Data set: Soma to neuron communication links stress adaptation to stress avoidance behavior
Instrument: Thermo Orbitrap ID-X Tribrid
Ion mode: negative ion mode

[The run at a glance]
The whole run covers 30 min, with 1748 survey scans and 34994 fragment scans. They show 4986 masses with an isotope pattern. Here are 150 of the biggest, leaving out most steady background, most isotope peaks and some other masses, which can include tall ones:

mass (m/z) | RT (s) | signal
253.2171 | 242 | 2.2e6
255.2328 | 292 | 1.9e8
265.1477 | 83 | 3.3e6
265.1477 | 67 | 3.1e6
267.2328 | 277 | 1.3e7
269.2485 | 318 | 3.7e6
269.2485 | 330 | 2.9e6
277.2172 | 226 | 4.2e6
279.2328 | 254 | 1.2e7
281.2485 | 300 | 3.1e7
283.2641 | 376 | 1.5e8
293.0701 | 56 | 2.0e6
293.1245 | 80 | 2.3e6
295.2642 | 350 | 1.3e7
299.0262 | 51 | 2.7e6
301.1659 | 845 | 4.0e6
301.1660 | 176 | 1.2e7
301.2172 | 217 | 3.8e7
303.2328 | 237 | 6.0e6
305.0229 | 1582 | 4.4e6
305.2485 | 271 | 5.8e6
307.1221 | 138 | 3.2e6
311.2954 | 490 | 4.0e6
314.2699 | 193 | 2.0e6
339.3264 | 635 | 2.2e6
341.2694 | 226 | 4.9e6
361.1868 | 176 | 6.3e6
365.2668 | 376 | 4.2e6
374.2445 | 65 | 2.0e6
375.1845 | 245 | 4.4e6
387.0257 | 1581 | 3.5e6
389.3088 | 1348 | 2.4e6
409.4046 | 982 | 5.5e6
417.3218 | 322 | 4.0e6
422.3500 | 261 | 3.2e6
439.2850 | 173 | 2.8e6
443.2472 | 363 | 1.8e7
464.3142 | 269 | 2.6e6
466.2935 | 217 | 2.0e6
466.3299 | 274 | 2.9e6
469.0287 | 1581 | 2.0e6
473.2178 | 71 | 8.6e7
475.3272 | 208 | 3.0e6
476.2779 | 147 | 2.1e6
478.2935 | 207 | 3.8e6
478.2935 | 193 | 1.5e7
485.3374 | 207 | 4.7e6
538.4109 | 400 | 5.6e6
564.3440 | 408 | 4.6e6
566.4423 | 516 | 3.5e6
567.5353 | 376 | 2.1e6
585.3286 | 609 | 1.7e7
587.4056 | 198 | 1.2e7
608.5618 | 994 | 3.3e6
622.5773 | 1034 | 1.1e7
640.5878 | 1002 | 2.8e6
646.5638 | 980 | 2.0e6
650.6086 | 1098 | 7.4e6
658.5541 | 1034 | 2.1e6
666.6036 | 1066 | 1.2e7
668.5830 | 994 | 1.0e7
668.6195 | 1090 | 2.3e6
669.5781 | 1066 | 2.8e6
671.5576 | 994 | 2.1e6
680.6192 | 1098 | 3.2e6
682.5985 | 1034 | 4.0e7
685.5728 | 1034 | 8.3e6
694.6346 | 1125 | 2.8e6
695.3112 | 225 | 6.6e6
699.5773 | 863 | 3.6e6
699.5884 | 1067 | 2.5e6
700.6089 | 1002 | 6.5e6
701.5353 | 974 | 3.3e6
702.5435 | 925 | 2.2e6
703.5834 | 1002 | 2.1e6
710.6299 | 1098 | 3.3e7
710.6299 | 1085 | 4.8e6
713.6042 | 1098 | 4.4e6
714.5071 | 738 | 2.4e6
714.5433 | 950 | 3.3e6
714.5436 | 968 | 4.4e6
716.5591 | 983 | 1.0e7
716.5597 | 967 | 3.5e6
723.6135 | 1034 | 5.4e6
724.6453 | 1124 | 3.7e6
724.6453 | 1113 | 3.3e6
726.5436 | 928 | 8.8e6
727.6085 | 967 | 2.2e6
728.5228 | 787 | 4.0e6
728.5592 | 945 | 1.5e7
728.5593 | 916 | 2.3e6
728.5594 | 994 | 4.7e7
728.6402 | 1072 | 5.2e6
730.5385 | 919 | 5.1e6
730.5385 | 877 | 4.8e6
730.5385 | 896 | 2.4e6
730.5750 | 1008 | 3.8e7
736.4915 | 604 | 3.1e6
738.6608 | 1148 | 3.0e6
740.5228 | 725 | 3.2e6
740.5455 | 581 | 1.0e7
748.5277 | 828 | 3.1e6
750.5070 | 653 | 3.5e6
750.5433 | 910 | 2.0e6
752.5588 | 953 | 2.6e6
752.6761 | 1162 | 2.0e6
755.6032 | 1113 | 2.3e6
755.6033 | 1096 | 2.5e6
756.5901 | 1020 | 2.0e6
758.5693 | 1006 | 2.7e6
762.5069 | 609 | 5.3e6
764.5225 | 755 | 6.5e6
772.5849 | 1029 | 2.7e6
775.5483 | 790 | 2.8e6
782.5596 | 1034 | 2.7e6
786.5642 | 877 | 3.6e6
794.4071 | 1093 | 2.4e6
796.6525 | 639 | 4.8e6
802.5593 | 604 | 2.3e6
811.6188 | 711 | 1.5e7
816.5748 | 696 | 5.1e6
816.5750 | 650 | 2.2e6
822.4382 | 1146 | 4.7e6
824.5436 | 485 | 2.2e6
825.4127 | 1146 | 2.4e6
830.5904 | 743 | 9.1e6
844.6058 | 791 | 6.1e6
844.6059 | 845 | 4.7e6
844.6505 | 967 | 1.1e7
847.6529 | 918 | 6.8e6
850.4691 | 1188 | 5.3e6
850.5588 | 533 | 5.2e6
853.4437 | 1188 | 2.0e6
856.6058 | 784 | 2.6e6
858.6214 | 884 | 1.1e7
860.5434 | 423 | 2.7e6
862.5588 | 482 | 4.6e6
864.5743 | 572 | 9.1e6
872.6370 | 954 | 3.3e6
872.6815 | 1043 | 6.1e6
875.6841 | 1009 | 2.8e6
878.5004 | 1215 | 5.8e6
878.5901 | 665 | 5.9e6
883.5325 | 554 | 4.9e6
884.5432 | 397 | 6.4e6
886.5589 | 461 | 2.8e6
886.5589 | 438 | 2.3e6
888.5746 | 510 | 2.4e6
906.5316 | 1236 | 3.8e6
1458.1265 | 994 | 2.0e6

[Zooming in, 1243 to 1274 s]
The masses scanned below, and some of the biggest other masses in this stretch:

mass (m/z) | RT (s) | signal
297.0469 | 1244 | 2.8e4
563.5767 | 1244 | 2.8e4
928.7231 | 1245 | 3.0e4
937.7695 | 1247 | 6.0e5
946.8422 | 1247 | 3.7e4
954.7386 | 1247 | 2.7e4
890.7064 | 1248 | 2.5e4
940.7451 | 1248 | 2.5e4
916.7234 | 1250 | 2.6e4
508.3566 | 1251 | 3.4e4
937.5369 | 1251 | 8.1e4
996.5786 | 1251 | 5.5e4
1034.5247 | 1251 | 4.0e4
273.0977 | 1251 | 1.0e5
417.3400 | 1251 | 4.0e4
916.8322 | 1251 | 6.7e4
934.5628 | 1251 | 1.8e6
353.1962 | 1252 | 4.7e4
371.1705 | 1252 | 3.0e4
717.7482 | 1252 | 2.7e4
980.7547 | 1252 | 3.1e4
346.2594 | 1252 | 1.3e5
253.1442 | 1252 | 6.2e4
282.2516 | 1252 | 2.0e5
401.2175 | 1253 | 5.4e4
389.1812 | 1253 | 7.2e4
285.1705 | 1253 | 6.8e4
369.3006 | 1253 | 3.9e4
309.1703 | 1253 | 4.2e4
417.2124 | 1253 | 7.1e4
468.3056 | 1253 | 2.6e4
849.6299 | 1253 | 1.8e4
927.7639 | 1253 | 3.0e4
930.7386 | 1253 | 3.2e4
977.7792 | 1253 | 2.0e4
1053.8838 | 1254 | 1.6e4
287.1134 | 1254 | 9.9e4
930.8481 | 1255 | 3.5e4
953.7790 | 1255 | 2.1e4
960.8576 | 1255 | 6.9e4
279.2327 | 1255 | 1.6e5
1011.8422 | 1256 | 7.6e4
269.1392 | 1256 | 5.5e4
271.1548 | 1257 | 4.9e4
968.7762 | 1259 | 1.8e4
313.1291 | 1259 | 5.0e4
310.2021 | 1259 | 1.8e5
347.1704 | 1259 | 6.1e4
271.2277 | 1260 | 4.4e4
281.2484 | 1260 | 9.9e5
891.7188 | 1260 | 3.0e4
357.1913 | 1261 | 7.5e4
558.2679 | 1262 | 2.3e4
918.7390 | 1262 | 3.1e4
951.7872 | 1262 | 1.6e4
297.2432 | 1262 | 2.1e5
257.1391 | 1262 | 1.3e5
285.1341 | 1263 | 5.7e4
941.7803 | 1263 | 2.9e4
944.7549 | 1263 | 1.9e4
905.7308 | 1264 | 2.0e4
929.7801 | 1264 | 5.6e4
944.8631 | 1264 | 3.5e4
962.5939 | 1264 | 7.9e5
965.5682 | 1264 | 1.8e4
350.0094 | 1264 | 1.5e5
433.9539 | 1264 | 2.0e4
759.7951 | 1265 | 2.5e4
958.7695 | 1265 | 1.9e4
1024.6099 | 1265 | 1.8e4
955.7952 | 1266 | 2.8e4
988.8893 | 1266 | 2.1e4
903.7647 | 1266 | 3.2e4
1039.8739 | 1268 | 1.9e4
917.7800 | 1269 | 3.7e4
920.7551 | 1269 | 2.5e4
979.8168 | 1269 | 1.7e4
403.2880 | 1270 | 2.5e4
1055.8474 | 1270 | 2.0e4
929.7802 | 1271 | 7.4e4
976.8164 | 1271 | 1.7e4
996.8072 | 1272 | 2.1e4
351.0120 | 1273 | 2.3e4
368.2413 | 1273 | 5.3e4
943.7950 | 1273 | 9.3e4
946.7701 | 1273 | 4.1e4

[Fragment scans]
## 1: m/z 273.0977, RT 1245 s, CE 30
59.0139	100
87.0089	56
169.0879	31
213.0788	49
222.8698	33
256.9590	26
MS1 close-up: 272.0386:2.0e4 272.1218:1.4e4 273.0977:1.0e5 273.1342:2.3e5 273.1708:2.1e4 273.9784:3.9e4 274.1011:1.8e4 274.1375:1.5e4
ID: Composition C12H17O7-; not identified further. This scan alone may not settle the call. (p = 0.97) The spectrum may be mixed.
Peak formulas, by exact mass:
59.0139 = C2H3O2-
87.0089 = C3H3O3-
169.0879 = C9H13O3-

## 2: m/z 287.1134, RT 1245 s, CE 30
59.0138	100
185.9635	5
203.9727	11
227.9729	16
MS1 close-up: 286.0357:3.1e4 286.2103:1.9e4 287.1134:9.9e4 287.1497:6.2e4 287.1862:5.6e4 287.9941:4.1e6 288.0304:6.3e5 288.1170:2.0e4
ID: Tentative composition C13H19O7-. (p = 0.56) The spectrum may be mixed.
Peak formulas, by exact mass:
59.0138 = C2H3O2-

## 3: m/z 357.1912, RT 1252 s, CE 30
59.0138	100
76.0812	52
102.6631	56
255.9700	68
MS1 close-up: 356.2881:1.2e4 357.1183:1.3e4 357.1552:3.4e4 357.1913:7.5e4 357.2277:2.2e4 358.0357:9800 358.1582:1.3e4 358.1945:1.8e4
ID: Tentative composition C18H29O7-. Much of the strong signal is not assigned to this ion.

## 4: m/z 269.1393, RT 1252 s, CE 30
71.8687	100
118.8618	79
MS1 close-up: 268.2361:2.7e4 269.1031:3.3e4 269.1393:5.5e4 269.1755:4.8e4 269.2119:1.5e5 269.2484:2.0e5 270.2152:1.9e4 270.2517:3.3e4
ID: Tentative composition C14H21O5-. This scan alone may not settle the call. The spectrum may be mixed.

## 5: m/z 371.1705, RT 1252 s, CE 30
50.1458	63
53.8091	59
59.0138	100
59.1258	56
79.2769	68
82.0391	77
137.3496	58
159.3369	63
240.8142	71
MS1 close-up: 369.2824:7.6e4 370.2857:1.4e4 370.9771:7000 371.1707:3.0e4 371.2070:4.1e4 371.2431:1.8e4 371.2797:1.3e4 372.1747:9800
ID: Tentative composition C18H27O8-. This scan alone may not settle the call. Much of the strong signal is not assigned to this ion. The spectrum may be mixed.

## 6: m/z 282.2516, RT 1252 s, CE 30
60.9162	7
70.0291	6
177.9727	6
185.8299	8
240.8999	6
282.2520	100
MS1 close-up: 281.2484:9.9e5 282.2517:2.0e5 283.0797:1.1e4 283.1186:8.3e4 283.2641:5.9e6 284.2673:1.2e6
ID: Tentative composition C18H33O2-. The selected precursor is its M+1 isotope peak.

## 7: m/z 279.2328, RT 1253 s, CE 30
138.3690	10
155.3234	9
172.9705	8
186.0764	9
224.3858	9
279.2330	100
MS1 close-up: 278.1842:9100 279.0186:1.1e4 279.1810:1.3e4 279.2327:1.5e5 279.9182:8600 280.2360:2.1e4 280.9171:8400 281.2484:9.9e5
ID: Composition C18H31O2-; not identified further. This scan alone may not settle the call.

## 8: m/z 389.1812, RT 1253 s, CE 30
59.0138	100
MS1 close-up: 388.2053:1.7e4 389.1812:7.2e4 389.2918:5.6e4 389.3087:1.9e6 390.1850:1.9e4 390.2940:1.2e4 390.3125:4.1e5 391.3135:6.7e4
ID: Composition C18H29O9-; not identified further. This scan alone may not settle the call. (p = 0.94) The spectrum may be mixed.
Peak formulas, by exact mass:
59.0138 = C2H3O2-

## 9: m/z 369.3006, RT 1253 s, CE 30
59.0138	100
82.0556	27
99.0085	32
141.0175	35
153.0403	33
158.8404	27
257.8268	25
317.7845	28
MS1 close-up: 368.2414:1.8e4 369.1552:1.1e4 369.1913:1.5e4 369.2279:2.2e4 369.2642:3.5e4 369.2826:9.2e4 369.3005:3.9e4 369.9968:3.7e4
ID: Tentative composition C22H41O4-. The spectrum may be mixed.

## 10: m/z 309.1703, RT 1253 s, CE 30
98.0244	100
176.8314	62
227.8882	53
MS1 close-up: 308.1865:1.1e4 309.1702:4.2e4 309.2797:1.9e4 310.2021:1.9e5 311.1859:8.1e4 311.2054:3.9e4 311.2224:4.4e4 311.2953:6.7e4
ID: Tentative composition C17H25O5-. Much of the strong signal is not assigned to this ion.

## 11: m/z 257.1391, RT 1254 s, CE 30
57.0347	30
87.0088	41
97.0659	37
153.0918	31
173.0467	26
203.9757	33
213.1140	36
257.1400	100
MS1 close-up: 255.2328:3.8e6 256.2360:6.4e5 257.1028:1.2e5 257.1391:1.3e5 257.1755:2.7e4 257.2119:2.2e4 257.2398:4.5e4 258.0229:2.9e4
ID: Tentative composition C13H21O5-. (p = 0.59) The spectrum may be mixed.
Possible structures for C13H22O5 [M-H]- (probability):
3,7-dihydroxy-4,8-dimethyl-5-oxoundec-10-enoic acid, C=CCC(C)C(O)CC(=O)C(C)C(O)CC(=O)O: 0.04
7-methyl-4-oxo-6-propan-2-yloxycarbonyloctanoic acid, CC(C)OC(=O)C(CC(=O)CCC(=O)O)C(C)C: 0.03
CC(O)C1OC2(C)CC(=O)CC(C)(C)C2(O)C1O (in silico): 0.03
something else: 0.90
Peak formulas, by exact mass:
57.0347 = C3H5O-
87.0088 = C3H3O3-
97.0659 = C6H9O-
153.0918 = C9H13O2-
213.1140 = C11H17O4- (loss of C2H4O)
257.1400 = precursor

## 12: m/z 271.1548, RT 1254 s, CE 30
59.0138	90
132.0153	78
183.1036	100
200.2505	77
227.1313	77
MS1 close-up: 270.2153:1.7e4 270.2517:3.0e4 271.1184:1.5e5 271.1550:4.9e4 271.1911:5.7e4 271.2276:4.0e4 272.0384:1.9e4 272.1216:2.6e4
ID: Tentative composition C14H23O5-. The spectrum may be mixed.

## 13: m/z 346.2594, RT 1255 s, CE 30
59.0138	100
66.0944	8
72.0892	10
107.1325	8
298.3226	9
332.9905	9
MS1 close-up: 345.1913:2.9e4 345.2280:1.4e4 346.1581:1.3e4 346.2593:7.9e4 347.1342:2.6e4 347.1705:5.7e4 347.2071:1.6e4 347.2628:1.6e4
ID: Tentative composition C18H36NO5-. (p = 0.88).
Peak formulas, by exact mass:
59.0138 = C2H3O2-

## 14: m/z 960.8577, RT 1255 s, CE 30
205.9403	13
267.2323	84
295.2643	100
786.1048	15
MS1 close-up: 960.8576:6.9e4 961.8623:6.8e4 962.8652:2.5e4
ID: Tentative composition C60H114NO7-. This scan alone may not settle the call. (p = 0.71).
Peak formulas, by exact mass:
267.2323 = C17H31O2-
295.2643 = C19H35O2-

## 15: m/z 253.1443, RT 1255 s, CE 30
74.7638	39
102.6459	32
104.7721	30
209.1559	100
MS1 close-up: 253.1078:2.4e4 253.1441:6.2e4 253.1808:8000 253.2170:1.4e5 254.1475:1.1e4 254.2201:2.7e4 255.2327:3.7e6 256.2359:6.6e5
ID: Composition C14H21O4-; not identified further. This scan alone may not settle the call. The spectrum may be mixed.

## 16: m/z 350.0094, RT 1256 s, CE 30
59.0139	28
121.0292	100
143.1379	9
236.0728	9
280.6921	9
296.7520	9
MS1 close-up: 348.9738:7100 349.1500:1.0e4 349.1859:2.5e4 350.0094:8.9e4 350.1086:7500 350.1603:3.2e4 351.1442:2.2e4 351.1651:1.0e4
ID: No annotation.

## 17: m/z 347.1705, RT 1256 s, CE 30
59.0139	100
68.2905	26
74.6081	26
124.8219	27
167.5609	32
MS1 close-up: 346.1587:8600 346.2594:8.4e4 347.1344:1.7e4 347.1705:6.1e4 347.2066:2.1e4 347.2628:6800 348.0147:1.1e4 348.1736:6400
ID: Tentative composition C16H27O8-. This scan alone may not settle the call. Much of the strong signal is not assigned to this ion.

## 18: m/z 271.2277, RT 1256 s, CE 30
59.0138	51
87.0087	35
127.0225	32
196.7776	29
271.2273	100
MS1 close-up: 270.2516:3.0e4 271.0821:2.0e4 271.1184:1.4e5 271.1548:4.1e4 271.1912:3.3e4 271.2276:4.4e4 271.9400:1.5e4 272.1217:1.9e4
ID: Tentative composition C16H31O3-. (p = 0.52) The spectrum may be mixed.
Peak formulas, by exact mass:
59.0138 = C2H3O2-
87.0087 = C3H3O3-
271.2273 = precursor

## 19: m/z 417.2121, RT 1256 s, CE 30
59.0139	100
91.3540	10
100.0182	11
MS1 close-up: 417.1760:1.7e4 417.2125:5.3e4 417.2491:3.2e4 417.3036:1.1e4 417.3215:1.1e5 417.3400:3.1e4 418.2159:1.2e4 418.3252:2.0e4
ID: Tentative composition C20H33O9-. This scan alone may not settle the call. (p = 0.76) The spectrum may be mixed.
Peak formulas, by exact mass:
59.0139 = C2H3O2-

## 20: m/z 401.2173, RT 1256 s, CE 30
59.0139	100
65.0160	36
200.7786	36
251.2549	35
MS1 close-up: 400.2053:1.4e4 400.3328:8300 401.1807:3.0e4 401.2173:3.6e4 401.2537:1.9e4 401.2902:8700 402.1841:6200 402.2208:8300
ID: Tentative composition C20H33O8-. Much of the strong signal is not assigned to this ion. The spectrum may be mixed.

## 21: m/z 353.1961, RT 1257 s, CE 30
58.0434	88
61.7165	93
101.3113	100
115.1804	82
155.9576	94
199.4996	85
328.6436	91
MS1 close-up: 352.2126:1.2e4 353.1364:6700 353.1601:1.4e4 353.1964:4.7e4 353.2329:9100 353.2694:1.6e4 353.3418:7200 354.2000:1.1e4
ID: Composition C19H29O6-; not identified further. This scan alone may not settle the call. Much of the strong signal is not assigned to this ion. The spectrum may be mixed.

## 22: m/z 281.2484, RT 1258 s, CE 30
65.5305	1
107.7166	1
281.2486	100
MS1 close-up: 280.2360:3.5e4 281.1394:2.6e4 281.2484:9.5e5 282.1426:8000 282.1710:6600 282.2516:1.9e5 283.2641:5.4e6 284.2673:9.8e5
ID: Tentative composition C18H33O2-. This scan alone may not settle the call.

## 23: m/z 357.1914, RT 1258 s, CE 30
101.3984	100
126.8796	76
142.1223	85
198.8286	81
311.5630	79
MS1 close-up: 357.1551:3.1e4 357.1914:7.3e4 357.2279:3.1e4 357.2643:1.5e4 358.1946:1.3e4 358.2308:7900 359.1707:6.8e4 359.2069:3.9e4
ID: Tentative composition C18H29O7-. This scan alone may not settle the call. Much of the strong signal is not assigned to this ion. The spectrum may be mixed.

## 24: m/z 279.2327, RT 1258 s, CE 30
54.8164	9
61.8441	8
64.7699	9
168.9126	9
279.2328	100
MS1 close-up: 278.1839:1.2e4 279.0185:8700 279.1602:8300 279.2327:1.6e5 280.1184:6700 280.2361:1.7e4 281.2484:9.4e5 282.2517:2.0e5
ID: Composition C18H31O2-; not identified further. This scan alone may not settle the call.

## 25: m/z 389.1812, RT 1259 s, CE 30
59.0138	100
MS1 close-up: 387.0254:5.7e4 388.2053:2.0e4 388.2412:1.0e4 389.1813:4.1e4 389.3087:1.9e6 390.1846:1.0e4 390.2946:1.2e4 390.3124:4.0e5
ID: Composition C18H29O9-; not identified further. This scan alone may not settle the call. (p = 0.97) The spectrum may be mixed.
Peak formulas, by exact mass:
59.0138 = C2H3O2-

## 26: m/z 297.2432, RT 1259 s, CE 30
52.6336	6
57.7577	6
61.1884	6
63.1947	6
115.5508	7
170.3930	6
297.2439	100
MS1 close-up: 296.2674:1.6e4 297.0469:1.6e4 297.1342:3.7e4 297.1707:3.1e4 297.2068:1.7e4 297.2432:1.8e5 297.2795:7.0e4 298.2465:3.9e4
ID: Composition C18H33O3-; not identified further. This scan alone may not settle the call. The spectrum may be mixed.

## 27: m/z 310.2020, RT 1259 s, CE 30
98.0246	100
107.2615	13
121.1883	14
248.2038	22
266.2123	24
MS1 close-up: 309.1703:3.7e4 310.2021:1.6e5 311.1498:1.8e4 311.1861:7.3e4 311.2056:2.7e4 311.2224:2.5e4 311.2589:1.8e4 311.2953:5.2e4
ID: Tentative composition C17H28NO4-. This scan alone may not settle the call. (p = 0.89).
Peak formulas, by exact mass:
98.0246 = C4H4NO2-
266.2123 = C16H28NO2- (loss of CO2)

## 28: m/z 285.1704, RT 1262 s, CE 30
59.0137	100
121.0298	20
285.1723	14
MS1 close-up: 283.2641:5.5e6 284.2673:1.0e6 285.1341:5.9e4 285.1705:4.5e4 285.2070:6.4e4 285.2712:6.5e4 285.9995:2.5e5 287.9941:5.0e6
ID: Composition C15H25O5-; not identified further. This scan alone may not settle the call. (p = 0.90) The spectrum may be mixed.
Peak formulas, by exact mass:
59.0137 = C2H3O2-
121.0298 = C7H5O2-
285.1723 = precursor

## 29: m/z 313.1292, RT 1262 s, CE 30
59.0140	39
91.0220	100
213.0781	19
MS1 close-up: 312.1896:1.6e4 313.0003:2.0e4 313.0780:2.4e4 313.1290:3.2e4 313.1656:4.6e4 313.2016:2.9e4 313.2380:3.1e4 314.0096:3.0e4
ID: Tentative composition C15H21O7-. This ion alone may not settle the call. The spectrum may be mixed.

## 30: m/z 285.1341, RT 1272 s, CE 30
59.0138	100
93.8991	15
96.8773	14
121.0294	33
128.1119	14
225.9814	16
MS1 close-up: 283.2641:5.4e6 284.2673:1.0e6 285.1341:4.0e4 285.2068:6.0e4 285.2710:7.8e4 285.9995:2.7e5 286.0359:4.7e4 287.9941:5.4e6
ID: Tentative composition C14H21O6-. (p = 0.78) The spectrum may be mixed.
Peak formulas, by exact mass:
59.0138 = C2H3O2-
121.0294 = C7H5O2-

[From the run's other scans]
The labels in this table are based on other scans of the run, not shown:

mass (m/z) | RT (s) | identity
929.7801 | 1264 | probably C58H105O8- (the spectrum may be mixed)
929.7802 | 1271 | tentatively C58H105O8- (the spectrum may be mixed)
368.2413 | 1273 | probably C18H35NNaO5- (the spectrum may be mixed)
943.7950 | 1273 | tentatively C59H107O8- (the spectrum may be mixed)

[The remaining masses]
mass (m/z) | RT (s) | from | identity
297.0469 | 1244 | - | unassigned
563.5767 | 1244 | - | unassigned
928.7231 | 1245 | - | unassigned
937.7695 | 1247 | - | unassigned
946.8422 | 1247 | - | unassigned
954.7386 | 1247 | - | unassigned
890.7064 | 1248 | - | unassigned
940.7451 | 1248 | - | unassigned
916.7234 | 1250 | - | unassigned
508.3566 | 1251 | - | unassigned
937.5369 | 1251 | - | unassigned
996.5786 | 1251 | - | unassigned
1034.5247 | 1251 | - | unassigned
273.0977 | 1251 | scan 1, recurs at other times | probably C12H17O7- (the spectrum may be mixed) (perhaps background, or a peak's tail)
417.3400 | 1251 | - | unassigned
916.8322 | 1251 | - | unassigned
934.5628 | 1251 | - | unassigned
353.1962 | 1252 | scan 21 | probably C19H29O6- (the spectrum may be mixed)
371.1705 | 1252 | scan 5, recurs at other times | tentatively C18H27O8- (the spectrum may be mixed) (perhaps background, or a peak's tail)
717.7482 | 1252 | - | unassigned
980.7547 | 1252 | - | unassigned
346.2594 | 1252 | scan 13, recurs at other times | tentatively C18H36NO5- (perhaps background, or a peak's tail)
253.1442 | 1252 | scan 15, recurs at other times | probably C14H21O4- (the spectrum may be mixed) (perhaps background, or a peak's tail)
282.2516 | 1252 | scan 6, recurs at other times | perhaps an isotope peak of C18H33O2- (perhaps background, or a peak's tail)
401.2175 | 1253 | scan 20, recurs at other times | tentatively C20H33O8- (the spectrum may be mixed) (perhaps background, or a peak's tail)
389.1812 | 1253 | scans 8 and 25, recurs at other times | probably C18H29O9- (the spectrum may be mixed) (perhaps background, or a peak's tail)
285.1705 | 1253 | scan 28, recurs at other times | probably C15H25O5- (the spectrum may be mixed) (perhaps background, or a peak's tail)
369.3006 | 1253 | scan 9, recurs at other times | tentatively C22H41O4- (the spectrum may be mixed) (perhaps background, or a peak's tail)
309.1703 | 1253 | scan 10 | tentatively C17H25O5- (the spectrum may be mixed)
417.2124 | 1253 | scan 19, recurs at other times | tentatively C20H33O9- (the spectrum may be mixed) (perhaps background, or a peak's tail)
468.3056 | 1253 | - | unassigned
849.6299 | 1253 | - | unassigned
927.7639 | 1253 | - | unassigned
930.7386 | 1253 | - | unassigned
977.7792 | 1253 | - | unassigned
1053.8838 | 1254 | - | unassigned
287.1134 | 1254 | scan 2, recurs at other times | tentatively C13H19O7- (the spectrum may be mixed) (perhaps background, or a peak's tail)
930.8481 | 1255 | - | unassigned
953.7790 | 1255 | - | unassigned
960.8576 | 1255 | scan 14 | tentatively C60H114NO7-
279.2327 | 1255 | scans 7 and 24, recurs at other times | probably C18H31O2- (perhaps background, or a peak's tail)
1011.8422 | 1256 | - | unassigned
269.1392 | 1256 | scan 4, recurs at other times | tentatively C14H21O5- (the spectrum may be mixed) (perhaps background, or a peak's tail)
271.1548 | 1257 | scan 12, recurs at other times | tentatively C14H23O5- (the spectrum may be mixed) (perhaps background, or a peak's tail)
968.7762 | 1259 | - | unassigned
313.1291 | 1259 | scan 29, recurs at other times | tentatively C15H21O7- (the spectrum may be mixed) (perhaps background, or a peak's tail)
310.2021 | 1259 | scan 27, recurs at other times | tentatively C17H28NO4- (perhaps background, or a peak's tail)
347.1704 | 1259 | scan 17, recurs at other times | tentatively C16H27O8- (the spectrum may be mixed) (perhaps background, or a peak's tail)
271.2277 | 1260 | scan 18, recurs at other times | tentatively C16H31O3- (the spectrum may be mixed) (perhaps background, or a peak's tail)
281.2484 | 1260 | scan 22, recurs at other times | tentatively C18H33O2- (perhaps background, or a peak's tail)
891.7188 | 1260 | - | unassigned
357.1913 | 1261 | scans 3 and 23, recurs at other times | tentatively C18H29O7- (the spectrum may be mixed) (perhaps background, or a peak's tail)
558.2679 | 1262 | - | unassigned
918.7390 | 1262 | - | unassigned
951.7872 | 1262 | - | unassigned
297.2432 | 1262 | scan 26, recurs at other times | probably C18H33O3- (the spectrum may be mixed) (perhaps background, or a peak's tail)
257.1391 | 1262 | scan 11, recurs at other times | tentatively C13H21O5- (the spectrum may be mixed) (perhaps background, or a peak's tail)
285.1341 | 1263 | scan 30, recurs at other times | tentatively C14H21O6- (the spectrum may be mixed) (perhaps background, or a peak's tail)
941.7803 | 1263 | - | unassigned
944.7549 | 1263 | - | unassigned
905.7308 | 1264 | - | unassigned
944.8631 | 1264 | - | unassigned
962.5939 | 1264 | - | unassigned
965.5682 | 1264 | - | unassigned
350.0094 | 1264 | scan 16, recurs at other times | unassigned (perhaps background, or a peak's tail)
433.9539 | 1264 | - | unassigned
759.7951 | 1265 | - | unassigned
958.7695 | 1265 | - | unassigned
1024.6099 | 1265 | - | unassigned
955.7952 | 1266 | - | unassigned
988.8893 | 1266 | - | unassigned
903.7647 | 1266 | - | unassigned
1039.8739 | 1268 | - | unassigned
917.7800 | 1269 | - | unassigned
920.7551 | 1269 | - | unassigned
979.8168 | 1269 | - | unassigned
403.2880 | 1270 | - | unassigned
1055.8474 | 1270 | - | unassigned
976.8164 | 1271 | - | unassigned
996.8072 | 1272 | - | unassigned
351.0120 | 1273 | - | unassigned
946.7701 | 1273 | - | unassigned